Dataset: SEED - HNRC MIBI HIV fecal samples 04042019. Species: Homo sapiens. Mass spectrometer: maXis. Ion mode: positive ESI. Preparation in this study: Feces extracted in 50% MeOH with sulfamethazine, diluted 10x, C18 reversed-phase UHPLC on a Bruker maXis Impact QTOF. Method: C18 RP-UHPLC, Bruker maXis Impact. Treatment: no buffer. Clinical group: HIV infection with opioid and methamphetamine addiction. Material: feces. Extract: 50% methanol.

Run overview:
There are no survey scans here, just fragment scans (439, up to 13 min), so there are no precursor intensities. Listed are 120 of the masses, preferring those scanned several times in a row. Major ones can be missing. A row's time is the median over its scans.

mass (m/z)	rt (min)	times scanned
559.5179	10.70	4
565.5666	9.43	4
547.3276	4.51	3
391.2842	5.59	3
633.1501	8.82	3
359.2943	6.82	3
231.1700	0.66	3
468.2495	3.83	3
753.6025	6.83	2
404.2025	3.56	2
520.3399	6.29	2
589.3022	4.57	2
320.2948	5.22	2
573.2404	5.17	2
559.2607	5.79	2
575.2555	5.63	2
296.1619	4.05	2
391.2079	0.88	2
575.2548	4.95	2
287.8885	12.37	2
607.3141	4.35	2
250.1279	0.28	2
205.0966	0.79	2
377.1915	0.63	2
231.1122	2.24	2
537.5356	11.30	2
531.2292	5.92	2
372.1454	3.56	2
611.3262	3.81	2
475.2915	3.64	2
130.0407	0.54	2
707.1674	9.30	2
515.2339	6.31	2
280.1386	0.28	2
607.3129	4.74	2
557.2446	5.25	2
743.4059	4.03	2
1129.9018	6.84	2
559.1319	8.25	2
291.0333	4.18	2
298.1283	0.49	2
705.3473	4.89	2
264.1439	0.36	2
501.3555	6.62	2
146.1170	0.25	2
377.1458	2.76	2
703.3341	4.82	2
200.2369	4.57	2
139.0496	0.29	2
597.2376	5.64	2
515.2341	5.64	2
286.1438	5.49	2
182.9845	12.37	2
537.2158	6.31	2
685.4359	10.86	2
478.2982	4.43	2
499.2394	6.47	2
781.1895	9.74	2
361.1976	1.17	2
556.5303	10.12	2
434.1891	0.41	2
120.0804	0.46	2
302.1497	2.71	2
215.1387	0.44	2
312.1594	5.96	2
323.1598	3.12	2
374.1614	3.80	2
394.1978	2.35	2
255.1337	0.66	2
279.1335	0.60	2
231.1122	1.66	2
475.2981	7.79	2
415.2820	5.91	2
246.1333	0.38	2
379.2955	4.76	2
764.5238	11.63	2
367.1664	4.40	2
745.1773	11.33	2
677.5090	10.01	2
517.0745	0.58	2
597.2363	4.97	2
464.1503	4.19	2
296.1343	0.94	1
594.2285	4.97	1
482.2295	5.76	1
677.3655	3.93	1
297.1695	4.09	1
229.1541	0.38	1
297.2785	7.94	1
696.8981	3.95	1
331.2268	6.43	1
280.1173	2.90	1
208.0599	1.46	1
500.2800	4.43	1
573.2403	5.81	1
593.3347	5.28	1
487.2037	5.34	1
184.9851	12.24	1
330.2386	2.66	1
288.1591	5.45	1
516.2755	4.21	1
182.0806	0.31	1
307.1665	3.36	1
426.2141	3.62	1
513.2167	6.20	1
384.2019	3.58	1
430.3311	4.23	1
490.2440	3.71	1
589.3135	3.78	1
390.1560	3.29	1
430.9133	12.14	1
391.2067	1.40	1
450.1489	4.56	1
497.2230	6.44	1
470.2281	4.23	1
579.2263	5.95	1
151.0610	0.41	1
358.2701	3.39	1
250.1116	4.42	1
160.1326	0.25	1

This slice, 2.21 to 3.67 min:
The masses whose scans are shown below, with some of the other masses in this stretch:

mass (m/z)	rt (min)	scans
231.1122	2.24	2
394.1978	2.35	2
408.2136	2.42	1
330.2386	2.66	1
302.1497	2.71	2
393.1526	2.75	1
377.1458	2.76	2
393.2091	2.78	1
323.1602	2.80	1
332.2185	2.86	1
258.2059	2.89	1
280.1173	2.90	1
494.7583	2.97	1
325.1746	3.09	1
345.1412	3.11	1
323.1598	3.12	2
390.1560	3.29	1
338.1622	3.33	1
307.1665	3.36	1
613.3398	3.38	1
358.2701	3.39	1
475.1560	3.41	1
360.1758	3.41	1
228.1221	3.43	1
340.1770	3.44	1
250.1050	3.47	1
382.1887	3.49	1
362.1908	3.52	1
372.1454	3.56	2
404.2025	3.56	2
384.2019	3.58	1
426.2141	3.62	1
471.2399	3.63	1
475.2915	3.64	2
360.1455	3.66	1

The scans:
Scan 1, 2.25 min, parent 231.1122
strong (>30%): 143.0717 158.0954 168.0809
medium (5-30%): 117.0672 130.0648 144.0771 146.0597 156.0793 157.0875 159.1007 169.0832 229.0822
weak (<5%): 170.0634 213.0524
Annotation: Tetrahydroharman-3-carboxylic acid, C13H14N2O2, [M+H]+, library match (level 2). SMILES CC1NC(C(=O)O)Cc2c1[nH]c1ccccc21.
Peaks: 130.0648 = C9H8N+ indolylmethyl (quinolinium); 143.0717 = C10H9N+•; 146.0597 = C9H8NO+ (loss of C4H7NO); 158.0954 = C11H12N+ (loss of C2H3NO2); 168.0809 = C12H10N+ (loss of CH5NO2)

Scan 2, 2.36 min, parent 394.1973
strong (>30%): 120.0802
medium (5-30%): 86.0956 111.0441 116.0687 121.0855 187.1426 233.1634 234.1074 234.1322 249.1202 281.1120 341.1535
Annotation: Ion C19H28N3O6+, likely [M+H]+ of C19H27N3O6; structure open.
Peaks: 86.0956 = C5H12N+; 111.0441 = C6H7O2+; 120.0802 = C8H10N+; 187.1426 = C9H19N2O2+; 233.1634 = C14H21N2O+; 234.1074 = C8H16N3O5+; 234.1322 = C10H20NO5+; 281.1120 = C13H17N2O5+
Chance of each structure for C19H27N3O6 [M+H]+: 0.18 Leu-Phe-Asp, CC(C)CC(N)C(=O)NC(Cc1ccccc1)C(=O)NC(CC(=O)O)C(=O)O; 0.05 Ile-Phe-Asp, CCC(C)C(N)C(=O)NC(Cc1ccccc1)C(=O)NC(CC(=O)O)C(=O)O; 0.77 something else

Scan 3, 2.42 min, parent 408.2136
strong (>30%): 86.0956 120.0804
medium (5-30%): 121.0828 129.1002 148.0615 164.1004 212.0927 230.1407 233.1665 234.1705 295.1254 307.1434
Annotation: Fragments with one fitting formula: 148.0615 C6H6N5+, 120.0804 C8H10N+, 86.0956 C5H12N+. Commonly read as 120.0804 (phenylalanine immonium), 86.0956 (leucine or isoleucine immonium), though other structures fit. No confident formula. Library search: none.

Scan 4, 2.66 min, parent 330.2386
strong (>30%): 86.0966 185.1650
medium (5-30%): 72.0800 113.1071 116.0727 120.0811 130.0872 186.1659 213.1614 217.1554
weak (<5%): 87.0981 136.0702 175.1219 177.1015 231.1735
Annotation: Ion C16H32N3O4+, likely [M+H]+ of C16H31N3O4; structure open.
Peaks: 72.0800 = C4H10N+; 86.0966 = C5H12N+; 113.1071 = C6H13N2+; 120.0811 = C8H10N+; 175.1219 = C11H15N2+; 177.1015 = C10H13N2O+; 185.1650 = C10H21N2O+
Chance of each structure for C16H31N3O4 [M+H]+: 0.11 Leu-Val-Val, CC(C)CC(N)C(=O)NC(C(=O)NC(C(=O)O)C(C)C)C(C)C; 0.05 Ile-Val-Val, CCC(C)C(N)C(=O)NC(C(=O)NC(C(=O)O)C(C)C)C(C)C; 0.05 Val-Ile-Val, CCC(C)C(NC(=O)C(N)C(C)C)C(=O)NC(C(=O)O)C(C)C; 0.03 Val-Leu-Val, CC(C)CC(NC(=O)C(N)C(C)C)C(=O)NC(C(=O)O)C(C)C; 0.76 something else

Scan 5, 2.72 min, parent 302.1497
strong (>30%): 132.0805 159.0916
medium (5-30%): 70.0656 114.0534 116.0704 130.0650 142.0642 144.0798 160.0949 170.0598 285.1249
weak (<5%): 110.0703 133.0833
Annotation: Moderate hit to trp-pro, NC(Cc1c[nH]c2ccccc12)C(=O)N1CCCC1C(=O)O; C16H19N3O3 as [M+H]+. The formula is firmer than the structure.
Peaks: 132.0805 = C9H10N+; 144.0798 = C10H10N+; 159.0916 = C10H11N2+; 170.0598 = C11H8NO+

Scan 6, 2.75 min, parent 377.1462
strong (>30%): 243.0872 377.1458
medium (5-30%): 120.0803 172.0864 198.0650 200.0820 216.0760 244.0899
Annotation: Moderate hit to Riboflavin, Cc1cc2nc3c(=O)[nH]c(=O)nc-3n(CC(O)C(O)C(O)CO)c2cc1C; C17H20N4O6 as [M+H]+. The formula is firmer than the structure.
Peaks: 172.0864 = C10H10N3+; 198.0650 = C11H8N3O+; 200.0820 = C11H10N3O+; 243.0872 = C12H11N4O2+; 377.1458 = precursor

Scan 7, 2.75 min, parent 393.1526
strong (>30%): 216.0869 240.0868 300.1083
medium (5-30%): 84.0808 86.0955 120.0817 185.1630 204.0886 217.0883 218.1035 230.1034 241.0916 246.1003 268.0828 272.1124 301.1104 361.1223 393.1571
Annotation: [M+H]+ of C16H20N6O6; best candidate, uncertain: COC(=O)NC(C(=O)OC)C(O)Cc1c(C)nc2n(C)c3nc[nH]c3c(=O)n12.
Peaks: 84.0808 = C5H10N+; 86.0955 = C5H12N+; 204.0886 = C11H12N2O2+•; 218.1035 = C10H12N5O+; 230.1034 = C11H12N5O+; 268.0828 = C13H10N5O2+; 300.1083 = C14H14N5O3+ (loss of C2H7NO3)
Chance of each structure for C16H20N6O6 [M+H]+: 0.65 COC(=O)NC(C(=O)OC)C(O)Cc1c(C)nc2n(C)c3nc[nH]c3c(=O)n12; 0.03 COC(=O)NC(CC(O)c1c(C)nc2n(C)c3nc[nH]c3c(=O)n12)C(=O)OC (in silico); 0.32 something else

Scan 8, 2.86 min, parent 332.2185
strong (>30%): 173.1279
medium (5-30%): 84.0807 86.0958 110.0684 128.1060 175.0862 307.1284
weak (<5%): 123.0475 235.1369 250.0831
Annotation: Ion C15H30N3O5+, likely [M+H]+ of C15H29N3O5; structure open.
Peaks: 84.0807 = C5H10N+; 86.0958 = C5H12N+; 128.1060 = C7H14NO+; 173.1279 = C8H17N2O2+; 175.0862 = C10H11N2O+
Chance of each structure for C15H29N3O5 [M+H]+: 0.16 Ser-Ile-Ile, CCC(C)C(NC(=O)C(NC(=O)C(N)CO)C(C)CC)C(=O)O; 0.10 Ser-Ile-Leu, CCC(C)C(NC(=O)C(N)CO)C(=O)NC(CC(C)C)C(=O)O; 0.04 Ser-Leu-Leu, CC(C)CC(NC(=O)C(CC(C)C)NC(=O)C(N)CO)C(=O)O; 0.04 Ser-Leu-Ile, CCC(C)C(NC(=O)C(CC(C)C)NC(=O)C(N)CO)C(=O)O; 0.66 something else

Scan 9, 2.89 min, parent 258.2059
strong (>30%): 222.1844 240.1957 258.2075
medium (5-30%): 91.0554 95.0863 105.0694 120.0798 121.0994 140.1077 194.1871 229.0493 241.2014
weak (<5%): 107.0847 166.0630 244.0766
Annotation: Ion C14H28NO3+, likely [M+H]+ of C14H27NO3; structure open. A better scan would help confirm this.
Peaks: 105.0694 = C8H9+; 107.0847 = C8H11+; 120.0798 = C8H10N+; 222.1844 = C14H24NO+ (loss of 2 H2O); 240.1957 = C14H26NO2+ (loss of H2O); 258.2075 = precursor
Chance of each structure for C14H27NO3 [M+H]+: 0.23 CC1NC(CCCCCCCC(=O)O)CCC1O; 0.77 something else

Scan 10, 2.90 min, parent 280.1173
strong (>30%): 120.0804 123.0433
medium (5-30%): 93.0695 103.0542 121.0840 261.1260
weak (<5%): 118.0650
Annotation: Ion C14H18NO5+, likely [M+H]+ of C14H17NO5; structure open.
Peaks: 93.0695 = C7H9+; 103.0542 = C8H7+; 118.0650 = C8H8N+; 120.0804 = C8H10N+; 123.0433 = C7H7O2+
Chance of each structure for C14H17NO5 [M+H]+: 0.22 5-[[(1S)-1-carboxy-2-phenylethyl]amino]-5-oxopentanoic acid, O=C(O)CCCC(=O)NC(Cc1ccccc1)C(=O)O; 0.78 something else

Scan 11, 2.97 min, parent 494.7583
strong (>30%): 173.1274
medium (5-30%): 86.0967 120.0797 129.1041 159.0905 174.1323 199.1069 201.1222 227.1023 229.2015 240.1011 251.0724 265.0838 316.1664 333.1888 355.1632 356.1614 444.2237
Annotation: Fragments with one fitting formula: 159.0905 C10H11N2+, 86.0967 C5H12N+. Commonly read as 159.0905 (tryptophan immonium), 86.0967 (leucine or isoleucine immonium), though other structures fit. No confident formula. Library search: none.

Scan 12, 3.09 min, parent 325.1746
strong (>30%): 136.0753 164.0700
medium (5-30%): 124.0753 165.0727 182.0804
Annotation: Tentative composition C16H25N2O5+. The call may need more than this one scan.
Peaks: 124.0753 = C7H10NO+; 136.0753 = C8H10NO+; 164.0700 = C9H10NO2+; 182.0804 = C9H12NO3+

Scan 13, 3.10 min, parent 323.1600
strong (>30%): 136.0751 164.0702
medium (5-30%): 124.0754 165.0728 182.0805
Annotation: Tentative composition C16H23N2O5+.
Peaks: 124.0754 = C7H10NO+; 136.0751 = C8H10NO+; 164.0702 = C9H10NO2+; 182.0805 = C9H12NO3+

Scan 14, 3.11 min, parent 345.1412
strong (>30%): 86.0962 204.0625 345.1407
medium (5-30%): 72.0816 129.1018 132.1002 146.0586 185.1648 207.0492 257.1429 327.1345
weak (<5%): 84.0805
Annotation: Tentative composition C13H21N4O7+. Possibly formed in the source.
Peaks: 84.0805 = C5H10N+; 86.0962 = C5H12N+; 129.1018 = C6H13N2O+; 146.0586 = C7H6N4+•; 185.1648 = C10H21N2O+; 207.0492 = C7H11O7+; 345.1407 = precursor

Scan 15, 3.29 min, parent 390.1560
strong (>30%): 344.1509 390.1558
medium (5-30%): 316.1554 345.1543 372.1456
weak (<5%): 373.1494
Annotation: Mass differences fit H2O to 372.1456, CH2O2 to 344.1509, C2H2O3 to 316.1554. Tentative formulas, best first: C19H25N3O4P+, score 0.37; C20H25ClN3O3+, score 0.11. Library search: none.

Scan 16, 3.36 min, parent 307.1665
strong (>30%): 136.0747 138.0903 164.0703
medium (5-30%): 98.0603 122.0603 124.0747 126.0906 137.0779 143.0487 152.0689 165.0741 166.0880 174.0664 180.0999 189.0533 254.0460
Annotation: Composition C16H23N2O4+; not identified further.
Peaks: 98.0603 = C5H8NO+; 122.0603 = C7H8NO+; 124.0747 = C7H10NO+; 126.0906 = C7H12NO+; 136.0747 = C8H10NO+; 138.0903 = C8H12NO+; 143.0487 = C10H7O+; 164.0703 = C9H10NO2+; 189.0533 = C11H9O3+

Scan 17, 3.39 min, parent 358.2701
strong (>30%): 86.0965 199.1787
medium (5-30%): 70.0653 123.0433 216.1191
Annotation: Ion C18H36N3O4+, likely [M+H]+ of C18H35N3O4; structure open. A better scan would help confirm this.
Peaks: 70.0653 = C4H8N+; 86.0965 = C5H12N+; 123.0433 = C7H7O2+
Chance of each structure for C18H35N3O4 [M+H]+: 0.12 Leu-leu-leu, CC(C)CC(N)C(=O)NC(CC(C)C)C(=O)NC(CC(C)C)C(=O)O; 0.03 Leu-Leu-Ile, CCC(C)C(NC(=O)C(CC(C)C)NC(=O)C(N)CC(C)C)C(=O)O; 0.03 Ile-Ile-Ile, CCC(C)C(N)C(=O)NC(C(=O)NC(C(=O)O)C(C)CC)C(C)CC; 0.82 something else

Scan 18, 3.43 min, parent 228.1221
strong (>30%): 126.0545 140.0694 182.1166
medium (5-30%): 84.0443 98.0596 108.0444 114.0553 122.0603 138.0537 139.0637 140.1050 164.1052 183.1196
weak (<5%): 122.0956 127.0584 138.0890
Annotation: Ion C11H18NO4+, likely [M+H]+ of C11H17NO4; structure open. Class: Carboxylic acids and derivatives.
Peaks: 84.0443 = C4H6NO+; 98.0596 = C5H8NO+; 108.0444 = C6H6NO+; 114.0553 = C5H8NO2+; 122.0603 = C7H8NO+; 122.0956 = C8H12N+; 126.0545 = C6H8NO2+; 138.0537 = C7H8NO2+ (loss of C4H10O2); 140.0694 = C7H10NO2+ (loss of C4H8O2); 182.1166 = C10H16NO2+ (loss of CH2O2)

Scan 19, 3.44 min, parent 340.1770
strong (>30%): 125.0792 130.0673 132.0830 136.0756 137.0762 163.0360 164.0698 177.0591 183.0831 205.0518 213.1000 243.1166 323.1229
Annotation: Tentative composition C14H30NO6S+. A better scan would help confirm this.
Peaks: 130.0673 = C6H12NS+; 132.0830 = C6H14NS+; 136.0756 = C8H10NO+; 164.0698 = C9H10NO2+; 177.0591 = C10H11NS+•; 183.0831 = C10H15OS+

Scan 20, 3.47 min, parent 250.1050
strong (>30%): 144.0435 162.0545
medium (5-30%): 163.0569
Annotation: Elutes with scan 18, and together they fit one molecule, C11H17NO4, as [M+H]+ there and [M+Na]+ here. The ion is then C11H17NNaO4+.
Peaks: 144.0435 = C9H6NO+; 162.0545 = C9H8NO2+

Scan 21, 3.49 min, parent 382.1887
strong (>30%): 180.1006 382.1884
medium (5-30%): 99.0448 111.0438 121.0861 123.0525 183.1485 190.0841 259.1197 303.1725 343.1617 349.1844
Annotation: Fragments with one fitting formula: 121.0861 C5H13O3+, 111.0438 C6H7O2+. No confident formula. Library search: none.

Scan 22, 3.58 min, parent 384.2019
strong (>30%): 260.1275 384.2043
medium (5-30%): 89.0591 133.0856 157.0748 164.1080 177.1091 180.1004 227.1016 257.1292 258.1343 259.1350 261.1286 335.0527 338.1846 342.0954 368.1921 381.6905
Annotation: Fragments with one fitting formula: 157.0748 C10H9N2+, 133.0856 C6H13O3+, 89.0591 C4H9O2+. Commonly read as 133.0856 (polyethylene glycol unit), 89.0591 (polyethylene glycol unit), though other structures fit. No confident formula. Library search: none.

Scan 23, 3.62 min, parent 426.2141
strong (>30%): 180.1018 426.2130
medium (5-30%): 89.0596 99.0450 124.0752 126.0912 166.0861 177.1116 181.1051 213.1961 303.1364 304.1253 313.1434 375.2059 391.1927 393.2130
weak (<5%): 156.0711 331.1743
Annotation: Tentative composition C22H28N5O4+. A better scan would help confirm this.
Peaks: 124.0752 = C7H10NO+; 126.0912 = C7H12NO+; 166.0861 = C9H12NO2+; 180.1018 = C10H14NO2+; 331.1743 = C17H23N4O3+ (loss of C5H5NO); 426.2130 = precursor

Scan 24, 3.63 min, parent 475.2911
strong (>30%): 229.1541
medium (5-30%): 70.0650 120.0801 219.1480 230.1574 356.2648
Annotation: Ion C25H39N4O5+, likely [M+H]+ of C25H38N4O5; structure open.
Peaks: 70.0650 = C4H8N+; 120.0801 = C8H10N+; 219.1480 = C13H19N2O+; 229.1541 = C11H21N2O3+
Chance of each structure for C25H38N4O5 [M+H]+: 0.12 CCC(C)C(NC(=O)C1CCCN1C(=O)C(Cc1ccccc1)NC(=O)C(N)C(C)C)C(=O)O (in silico); 0.05 CC(C)CC(NC(=O)C1CCCN1C(=O)C(Cc1ccccc1)NC(=O)C(N)C(C)C)C(=O)O (in silico); 0.83 something else

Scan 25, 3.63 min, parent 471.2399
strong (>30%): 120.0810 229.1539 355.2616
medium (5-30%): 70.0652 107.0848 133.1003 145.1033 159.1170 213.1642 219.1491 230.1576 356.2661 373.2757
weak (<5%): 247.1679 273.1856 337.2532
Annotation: Fragments with one fitting formula: 159.1170 C12H15+, 133.1003 C10H13+, 120.0810 C8H10N+, 107.0848 C8H11+, 70.0652 C4H8N+. Commonly read as 120.0810 (phenylalanine immonium), though other structures fit. No confident formula. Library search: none.

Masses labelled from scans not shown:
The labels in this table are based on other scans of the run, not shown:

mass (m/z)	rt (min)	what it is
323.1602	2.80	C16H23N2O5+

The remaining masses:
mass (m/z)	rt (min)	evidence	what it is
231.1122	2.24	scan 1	putatively Tetrahydroharman-3-carboxylic acid, C13H14N2O2 [M+H]+
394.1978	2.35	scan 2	probably C19H27N3O6 [M+H]+
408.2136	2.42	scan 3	no label
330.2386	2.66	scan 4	probably C16H31N3O4 [M+H]+
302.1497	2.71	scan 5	tentatively trp-pro or an isomer, C16H19N3O3 [M+H]+
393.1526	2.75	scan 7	tentatively COC(=O)NC(C(=O)OC)C(O)Cc1c(C)nc2n(C)c3nc[nH]c3c(=O)n12, C16H20N6O6 [M+H]+
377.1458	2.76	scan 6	tentatively Riboflavin or an isomer, C17H20N4O6 [M+H]+
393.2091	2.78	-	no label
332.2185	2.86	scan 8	probably C15H29N3O5 [M+H]+
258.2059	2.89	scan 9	probably C14H27NO3 [M+H]+
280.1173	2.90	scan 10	probably C14H17NO5 [M+H]+
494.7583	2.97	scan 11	no label
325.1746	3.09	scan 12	tentatively C16H25N2O5+
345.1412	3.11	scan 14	tentatively C13H21N4O7+
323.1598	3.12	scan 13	tentatively C16H23N2O5+
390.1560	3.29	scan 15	no label
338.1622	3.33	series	likely a PEG-type polymer or detergent, in a series 44.026 Da apart in neutral mass
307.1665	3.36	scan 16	C16H23N2O4+
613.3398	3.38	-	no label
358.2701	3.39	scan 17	probably C18H35N3O4 [M+H]+
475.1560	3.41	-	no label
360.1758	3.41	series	likely a PEG-type polymer or detergent, in a series 44.026 Da apart in neutral mass
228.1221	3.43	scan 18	probably C11H17NO4 [M+H]+
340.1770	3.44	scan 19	tentatively C14H30NO6S+
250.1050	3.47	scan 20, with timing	probably [M+Na]+ of the molecule that gives 228.1221 (C11H17NO4)
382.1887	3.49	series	likely a PEG-type polymer or detergent, in a series 44.026 Da apart in neutral mass
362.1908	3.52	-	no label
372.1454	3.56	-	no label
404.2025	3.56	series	likely a PEG-type polymer or detergent, in a series 44.026 Da apart in neutral mass
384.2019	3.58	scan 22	no label
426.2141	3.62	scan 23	tentatively C22H28N5O4+
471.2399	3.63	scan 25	no label
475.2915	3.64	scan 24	probably C25H38N4O5 [M+H]+
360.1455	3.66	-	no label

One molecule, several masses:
- At 3.43 min, 2 masses probably come from one molecule, C11H17NO4: 228.1221 [M+H]+ and 250.1050 [M+Na]+.